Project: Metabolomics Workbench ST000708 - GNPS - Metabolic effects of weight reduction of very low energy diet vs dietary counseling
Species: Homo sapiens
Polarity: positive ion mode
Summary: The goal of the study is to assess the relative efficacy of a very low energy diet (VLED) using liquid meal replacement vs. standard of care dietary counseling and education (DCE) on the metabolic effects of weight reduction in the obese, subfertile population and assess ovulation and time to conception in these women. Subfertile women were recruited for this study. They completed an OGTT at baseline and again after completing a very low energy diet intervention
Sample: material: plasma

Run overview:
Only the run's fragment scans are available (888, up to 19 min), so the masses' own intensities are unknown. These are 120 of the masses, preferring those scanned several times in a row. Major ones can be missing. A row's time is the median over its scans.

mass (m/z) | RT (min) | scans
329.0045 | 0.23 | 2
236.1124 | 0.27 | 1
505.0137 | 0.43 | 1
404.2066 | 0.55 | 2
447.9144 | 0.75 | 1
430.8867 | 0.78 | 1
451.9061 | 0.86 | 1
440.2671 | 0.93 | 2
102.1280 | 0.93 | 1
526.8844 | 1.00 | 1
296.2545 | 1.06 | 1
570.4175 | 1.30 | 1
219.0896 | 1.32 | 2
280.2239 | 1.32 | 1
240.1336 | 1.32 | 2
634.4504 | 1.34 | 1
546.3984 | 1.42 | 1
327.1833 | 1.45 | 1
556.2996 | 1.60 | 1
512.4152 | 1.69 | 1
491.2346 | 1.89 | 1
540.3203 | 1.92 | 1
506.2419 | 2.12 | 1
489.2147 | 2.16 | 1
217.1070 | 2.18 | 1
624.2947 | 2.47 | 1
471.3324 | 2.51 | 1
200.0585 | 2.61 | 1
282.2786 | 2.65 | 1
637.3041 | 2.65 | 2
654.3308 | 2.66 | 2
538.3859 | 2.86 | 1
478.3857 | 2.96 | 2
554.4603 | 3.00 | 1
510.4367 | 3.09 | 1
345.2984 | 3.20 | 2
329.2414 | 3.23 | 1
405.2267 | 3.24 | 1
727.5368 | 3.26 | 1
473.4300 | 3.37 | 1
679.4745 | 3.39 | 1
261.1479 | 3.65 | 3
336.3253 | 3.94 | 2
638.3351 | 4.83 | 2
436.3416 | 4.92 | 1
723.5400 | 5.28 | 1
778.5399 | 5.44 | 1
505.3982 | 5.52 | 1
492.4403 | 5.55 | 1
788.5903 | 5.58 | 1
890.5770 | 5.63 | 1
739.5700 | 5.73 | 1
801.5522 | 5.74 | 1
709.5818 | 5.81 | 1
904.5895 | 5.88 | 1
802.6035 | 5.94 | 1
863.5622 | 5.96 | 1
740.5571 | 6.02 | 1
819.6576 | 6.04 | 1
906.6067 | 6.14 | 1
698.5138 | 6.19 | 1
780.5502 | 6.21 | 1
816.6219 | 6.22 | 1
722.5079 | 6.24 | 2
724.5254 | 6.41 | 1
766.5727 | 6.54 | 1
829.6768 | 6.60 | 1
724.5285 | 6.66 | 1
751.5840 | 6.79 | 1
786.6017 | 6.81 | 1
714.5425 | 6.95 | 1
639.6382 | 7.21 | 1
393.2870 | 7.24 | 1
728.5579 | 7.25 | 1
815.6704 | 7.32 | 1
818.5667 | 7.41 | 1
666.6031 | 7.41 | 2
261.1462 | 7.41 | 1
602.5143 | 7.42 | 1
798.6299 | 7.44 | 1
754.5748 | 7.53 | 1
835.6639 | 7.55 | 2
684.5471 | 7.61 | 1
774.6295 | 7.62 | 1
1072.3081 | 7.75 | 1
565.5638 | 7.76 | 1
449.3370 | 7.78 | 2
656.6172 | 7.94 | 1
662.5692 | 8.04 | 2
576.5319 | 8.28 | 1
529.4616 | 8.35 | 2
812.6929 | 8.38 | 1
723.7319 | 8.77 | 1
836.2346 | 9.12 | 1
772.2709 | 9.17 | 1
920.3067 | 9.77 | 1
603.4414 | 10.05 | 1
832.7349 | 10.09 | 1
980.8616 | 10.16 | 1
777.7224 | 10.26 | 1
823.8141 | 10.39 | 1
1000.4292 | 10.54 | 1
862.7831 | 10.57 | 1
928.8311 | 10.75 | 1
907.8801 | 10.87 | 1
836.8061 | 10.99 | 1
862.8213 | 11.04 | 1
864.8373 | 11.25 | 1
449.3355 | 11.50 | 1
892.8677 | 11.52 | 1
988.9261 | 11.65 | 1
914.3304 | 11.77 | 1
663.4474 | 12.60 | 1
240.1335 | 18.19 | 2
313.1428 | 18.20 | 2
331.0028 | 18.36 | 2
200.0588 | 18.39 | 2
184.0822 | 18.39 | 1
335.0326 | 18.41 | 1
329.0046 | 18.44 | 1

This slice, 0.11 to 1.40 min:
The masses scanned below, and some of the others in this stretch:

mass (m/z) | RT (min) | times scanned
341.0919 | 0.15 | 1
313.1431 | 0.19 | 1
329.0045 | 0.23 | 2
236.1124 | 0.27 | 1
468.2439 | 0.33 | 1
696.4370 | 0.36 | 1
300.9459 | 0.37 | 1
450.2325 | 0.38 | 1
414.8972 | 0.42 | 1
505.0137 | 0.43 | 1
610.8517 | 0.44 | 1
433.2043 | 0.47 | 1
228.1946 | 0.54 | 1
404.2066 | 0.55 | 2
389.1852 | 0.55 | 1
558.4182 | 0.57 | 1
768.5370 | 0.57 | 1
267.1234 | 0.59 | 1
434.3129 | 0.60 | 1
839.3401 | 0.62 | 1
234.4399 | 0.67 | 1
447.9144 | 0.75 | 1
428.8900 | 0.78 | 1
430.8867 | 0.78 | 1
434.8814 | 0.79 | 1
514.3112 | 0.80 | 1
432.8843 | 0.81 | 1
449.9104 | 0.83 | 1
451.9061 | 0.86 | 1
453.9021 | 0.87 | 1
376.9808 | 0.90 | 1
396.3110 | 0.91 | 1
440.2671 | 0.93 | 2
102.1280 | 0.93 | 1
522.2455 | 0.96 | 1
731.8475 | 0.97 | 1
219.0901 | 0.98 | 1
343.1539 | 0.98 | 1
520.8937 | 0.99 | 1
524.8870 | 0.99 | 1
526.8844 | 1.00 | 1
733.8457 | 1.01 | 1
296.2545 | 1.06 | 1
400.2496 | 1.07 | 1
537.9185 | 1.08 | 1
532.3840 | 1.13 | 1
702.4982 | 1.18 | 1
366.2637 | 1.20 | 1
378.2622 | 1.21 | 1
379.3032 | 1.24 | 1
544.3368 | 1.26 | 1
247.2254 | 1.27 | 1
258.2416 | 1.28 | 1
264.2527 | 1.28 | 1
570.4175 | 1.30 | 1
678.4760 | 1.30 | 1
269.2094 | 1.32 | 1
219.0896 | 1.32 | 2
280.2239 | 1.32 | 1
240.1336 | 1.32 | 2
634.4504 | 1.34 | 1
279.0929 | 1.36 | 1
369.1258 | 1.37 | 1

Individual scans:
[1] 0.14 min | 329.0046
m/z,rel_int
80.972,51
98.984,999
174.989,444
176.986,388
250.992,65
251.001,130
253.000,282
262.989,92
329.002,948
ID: Best ion formula, uncertain: C9H19Cl3O4P+. What was isolated is the M+2 isotope of that ion.

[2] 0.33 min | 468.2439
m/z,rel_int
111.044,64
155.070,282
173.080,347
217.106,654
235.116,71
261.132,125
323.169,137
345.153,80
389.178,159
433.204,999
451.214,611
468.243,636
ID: C20H38NO11+; most likely C20H34O11 as [M+NH4]+. No structure assigned. Likely class: Carboxylic acids and derivatives.
Candidates for C20H34O11 [M+NH4]+, with the chance of each: 11% O=C(O)CCCCC(=O)OCCOCCOC(=O)CCCCC(=O)OCCOCCO (in silico); 89% something else

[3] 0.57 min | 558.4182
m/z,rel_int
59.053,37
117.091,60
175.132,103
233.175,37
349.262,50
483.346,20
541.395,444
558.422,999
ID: Tentatively PPG (9), CC(O)COC(C)COC(C)COC(C)COC(C)COC(C)COC(C)COC(C)COC(C)CO (C27H56O10, [M+NH4]+).
Candidates for C27H56O10 [M+NH4]+, with the chance of each: 66% PPG (9), CC(O)COC(C)COC(C)COC(C)COC(C)COC(C)COC(C)COC(C)COC(C)CO; 34% something else

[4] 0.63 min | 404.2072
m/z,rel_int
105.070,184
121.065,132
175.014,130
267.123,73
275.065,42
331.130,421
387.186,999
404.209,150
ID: Best ion formula, uncertain: C22H30NO6+. This ion alone may not settle the call.

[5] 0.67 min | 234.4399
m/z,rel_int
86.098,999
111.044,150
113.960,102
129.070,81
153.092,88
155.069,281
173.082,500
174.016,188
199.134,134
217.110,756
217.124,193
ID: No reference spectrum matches. No formula scored well.

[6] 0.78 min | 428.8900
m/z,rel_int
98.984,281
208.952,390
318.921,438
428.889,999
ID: C9H16Cl6O4P+; most likely C9H15Cl6O4P as [M+H]+. No structure assigned. Likely class: Organic phosphoric acids and derivatives.
Candidates for C9H15Cl6O4P [M+H]+, with the chance of each: 11% Tris(1,3-dichloro-2-propyl) phosphate, O=P(OC(CCl)CCl)(OC(CCl)CCl)OC(CCl)CCl; 89% something else

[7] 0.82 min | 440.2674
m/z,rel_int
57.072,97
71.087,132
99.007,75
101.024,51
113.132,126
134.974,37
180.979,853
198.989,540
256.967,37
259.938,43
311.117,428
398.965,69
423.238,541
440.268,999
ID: [M+NH4]+ of C20H38O7S, probably Docusate, CCCCC(CC)COC(=O)CC(C(=O)OCC(CC)CCCC)S(=O)(=O)O. Likely class: Fatty Acyls.
Candidates for C20H38O7S [M+NH4]+, with the chance of each: 77% Docusate, CCCCC(CC)COC(=O)CC(C(=O)OCC(CC)CCCC)S(=O)(=O)O; 4% 1,4-dioctoxy-1,4-dioxobutane-2-sulfonic acid, CCCCCCCCOC(=O)CC(C(=O)OCCCCCCCC)S(=O)(=O)O; 19% something else

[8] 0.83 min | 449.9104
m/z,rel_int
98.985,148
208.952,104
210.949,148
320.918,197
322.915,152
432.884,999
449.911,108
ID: Likely inorganic or metal-containing ion.

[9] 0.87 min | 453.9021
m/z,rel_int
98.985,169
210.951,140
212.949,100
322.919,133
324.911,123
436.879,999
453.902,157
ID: Likely inorganic or metal-containing ion.

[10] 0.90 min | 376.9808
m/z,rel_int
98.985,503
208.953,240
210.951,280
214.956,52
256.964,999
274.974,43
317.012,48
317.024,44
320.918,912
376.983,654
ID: Likely inorganic or metal-containing ion.

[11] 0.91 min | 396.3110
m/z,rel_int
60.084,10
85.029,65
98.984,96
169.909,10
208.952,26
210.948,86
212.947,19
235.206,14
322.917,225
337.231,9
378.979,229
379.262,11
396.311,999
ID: Best ion formula, uncertain: C23H42NO4+. A better scan would help confirm this.

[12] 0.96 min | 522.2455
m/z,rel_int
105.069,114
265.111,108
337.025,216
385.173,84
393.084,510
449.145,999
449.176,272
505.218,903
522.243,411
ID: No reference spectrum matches. No formula scored well. Neutral losses: NH3 to 505.218. By mass alone: 105.069 C8H9+.

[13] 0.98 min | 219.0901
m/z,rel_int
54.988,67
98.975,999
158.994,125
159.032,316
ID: Likely metal adduct ion.

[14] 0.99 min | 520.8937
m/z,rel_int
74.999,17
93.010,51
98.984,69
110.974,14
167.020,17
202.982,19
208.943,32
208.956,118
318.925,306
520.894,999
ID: Likely inorganic or metal-containing ion.

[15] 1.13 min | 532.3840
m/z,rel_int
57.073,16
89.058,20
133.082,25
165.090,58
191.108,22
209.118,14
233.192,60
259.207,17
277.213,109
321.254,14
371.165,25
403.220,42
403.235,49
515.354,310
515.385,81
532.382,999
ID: Tentatively CC(C)(C)CC(C)(C)c1ccc(OCCOCCOCCOCCOCCOCCOCCO)cc1 (C28H50O8, [M+NH4]+). A better scan would help confirm this.
Candidates for C28H50O8 [M+NH4]+, with the chance of each: 56% CC(C)(C)CC(C)(C)c1ccc(OCCOCCOCCOCCOCCOCCOCCO)cc1; 6% CCCCCCCCc1ccc(OCCOCCOCCOCCOCCOCCOCCO)cc1; 38% something else

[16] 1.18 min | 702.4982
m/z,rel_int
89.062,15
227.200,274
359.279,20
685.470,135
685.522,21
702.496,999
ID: [M+NH4]+ of C34H68O13; probably CCCCCCCCCCCC(=O)OCCOCCOCCOCCOCCOCCOCCOCCOCCOCCOCCO or a near isomer. Likely class: Fatty Acyls.

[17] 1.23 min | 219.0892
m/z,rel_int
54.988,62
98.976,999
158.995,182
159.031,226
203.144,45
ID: Likely metal adduct ion.

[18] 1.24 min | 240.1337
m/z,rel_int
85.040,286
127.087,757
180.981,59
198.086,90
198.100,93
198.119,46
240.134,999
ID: Best ion formula, uncertain: C11H18N3O3+.

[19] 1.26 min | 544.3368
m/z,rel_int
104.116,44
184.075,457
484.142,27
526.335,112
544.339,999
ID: C28H51NO7P+; most likely C28H50NO7P as [M+H]+. No structure assigned. Likely class: Glycerophospholipids. A better scan would help confirm this.

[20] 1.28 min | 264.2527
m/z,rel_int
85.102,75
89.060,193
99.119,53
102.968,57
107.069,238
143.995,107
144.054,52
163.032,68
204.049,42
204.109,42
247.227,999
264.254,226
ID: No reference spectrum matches. No formula scored well. By mass alone: 107.069 C4H11O3+.

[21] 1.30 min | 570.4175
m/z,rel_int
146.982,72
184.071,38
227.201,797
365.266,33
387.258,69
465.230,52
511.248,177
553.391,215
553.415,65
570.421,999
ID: Tentatively CCCCCCCCCCCC(=O)OCCOCCOCCOCCOCCOCCOCCOCCO or a related isomer (C28H56O10, [M+NH4]+).

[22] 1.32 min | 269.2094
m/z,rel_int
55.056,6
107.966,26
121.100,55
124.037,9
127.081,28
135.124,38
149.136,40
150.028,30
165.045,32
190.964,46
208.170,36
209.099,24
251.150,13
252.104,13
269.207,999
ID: Best ion formula, uncertain: C14H30NaO3+. This ion alone may not settle the call.

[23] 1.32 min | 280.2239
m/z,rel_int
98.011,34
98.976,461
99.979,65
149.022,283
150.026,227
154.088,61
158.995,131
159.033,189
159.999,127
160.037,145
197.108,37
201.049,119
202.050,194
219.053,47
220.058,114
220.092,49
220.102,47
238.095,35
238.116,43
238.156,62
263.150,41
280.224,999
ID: Best ion formula, uncertain: C15H31NNaO2+. This ion alone may not settle the call.

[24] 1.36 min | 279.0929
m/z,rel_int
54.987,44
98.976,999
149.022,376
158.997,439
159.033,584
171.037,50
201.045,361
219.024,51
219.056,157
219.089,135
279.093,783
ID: Ion formula C18H16OP+; adduct and structure open. Some main peaks are unassigned, so the spectrum may be mixed.

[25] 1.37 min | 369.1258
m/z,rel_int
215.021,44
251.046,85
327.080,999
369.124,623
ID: Level 2: 2-Isopropylphenyl diphenyl phosphate | C21H21O4P | [M+H]+ | c1ccc(OP(=O)(Oc2ccccc2)Oc2ccccc2C(C)C)cc1

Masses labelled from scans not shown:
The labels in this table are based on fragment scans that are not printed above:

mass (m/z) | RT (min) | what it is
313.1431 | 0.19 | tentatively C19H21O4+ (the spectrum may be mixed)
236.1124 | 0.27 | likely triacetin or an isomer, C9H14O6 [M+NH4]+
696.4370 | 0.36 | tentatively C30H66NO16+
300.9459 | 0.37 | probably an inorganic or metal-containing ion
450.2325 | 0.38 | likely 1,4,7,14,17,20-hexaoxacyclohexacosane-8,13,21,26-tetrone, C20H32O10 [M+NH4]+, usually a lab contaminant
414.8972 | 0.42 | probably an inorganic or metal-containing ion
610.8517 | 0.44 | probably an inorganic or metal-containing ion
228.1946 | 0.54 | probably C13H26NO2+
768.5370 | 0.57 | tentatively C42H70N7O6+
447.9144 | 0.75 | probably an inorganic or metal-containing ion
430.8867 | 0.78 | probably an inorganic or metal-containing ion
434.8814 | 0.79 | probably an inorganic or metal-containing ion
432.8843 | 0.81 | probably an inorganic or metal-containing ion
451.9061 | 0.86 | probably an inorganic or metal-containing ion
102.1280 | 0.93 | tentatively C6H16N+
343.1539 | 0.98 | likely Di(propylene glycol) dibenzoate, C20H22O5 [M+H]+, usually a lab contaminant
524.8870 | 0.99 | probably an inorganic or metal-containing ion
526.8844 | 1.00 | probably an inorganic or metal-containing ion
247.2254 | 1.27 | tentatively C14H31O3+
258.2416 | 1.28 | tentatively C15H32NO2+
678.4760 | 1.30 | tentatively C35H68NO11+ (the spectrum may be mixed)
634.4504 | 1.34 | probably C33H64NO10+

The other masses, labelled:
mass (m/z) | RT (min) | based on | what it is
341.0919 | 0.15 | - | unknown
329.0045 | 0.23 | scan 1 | perhaps an isotope peak of C9H19Cl3O4P+
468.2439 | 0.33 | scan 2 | probably C20H34O11 [M+NH4]+
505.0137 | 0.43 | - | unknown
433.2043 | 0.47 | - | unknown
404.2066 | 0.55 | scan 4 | tentatively C22H30NO6+
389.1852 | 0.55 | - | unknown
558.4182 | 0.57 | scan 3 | tentatively PPG (9), C27H56O10 [M+NH4]+, usually a lab contaminant
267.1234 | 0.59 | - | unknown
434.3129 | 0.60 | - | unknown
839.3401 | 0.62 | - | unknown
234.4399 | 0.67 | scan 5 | unknown
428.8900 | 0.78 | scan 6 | probably C9H15Cl6O4P [M+H]+
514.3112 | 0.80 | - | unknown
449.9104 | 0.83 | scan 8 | probably an inorganic or metal-containing ion
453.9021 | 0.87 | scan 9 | probably an inorganic or metal-containing ion
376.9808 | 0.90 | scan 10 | probably an inorganic or metal-containing ion
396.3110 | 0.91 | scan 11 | tentatively C23H42NO4+
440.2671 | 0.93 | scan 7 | likely Docusate, C20H38O7S [M+NH4]+, usually a lab contaminant
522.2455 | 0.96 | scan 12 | unknown
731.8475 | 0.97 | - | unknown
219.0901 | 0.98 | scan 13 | probably a metal adduct ion
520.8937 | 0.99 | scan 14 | probably an inorganic or metal-containing ion
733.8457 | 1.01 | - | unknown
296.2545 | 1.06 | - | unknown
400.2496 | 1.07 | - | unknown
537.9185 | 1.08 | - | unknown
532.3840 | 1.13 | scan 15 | tentatively CC(C)(C)CC(C)(C)c1ccc(OCCOCCOCCOCCOCCOCCOCCO)cc1, C28H50O8 [M+NH4]+, usually a lab contaminant
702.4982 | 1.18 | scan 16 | likely CCCCCCCCCCCC(=O)OCCOCCOCCOCCOCCOCCOCCOCCOCCOCCOCCO or an isomer, C34H68O13 [M+NH4]+, usually a lab contaminant
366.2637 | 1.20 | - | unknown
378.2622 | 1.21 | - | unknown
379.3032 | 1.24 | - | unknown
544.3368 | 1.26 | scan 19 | probably C28H50NO7P [M+H]+
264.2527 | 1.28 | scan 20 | unknown
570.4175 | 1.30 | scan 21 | tentatively CCCCCCCCCCCC(=O)OCCOCCOCCOCCOCCOCCOCCOCCO or an isomer, C28H56O10 [M+NH4]+, usually a lab contaminant
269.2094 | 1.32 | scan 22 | tentatively C14H30NaO3+
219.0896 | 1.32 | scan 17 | probably a metal adduct ion
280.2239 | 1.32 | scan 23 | tentatively C15H31NNaO2+
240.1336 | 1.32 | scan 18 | tentatively C11H18N3O3+
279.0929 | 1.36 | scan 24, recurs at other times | probably C18H16OP+ (the spectrum may be mixed) (perhaps background, or a peak's tail)
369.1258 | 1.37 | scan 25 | putatively 2-Isopropylphenyl diphenyl phosphate, C21H21O4P [M+H]+, usually a lab contaminant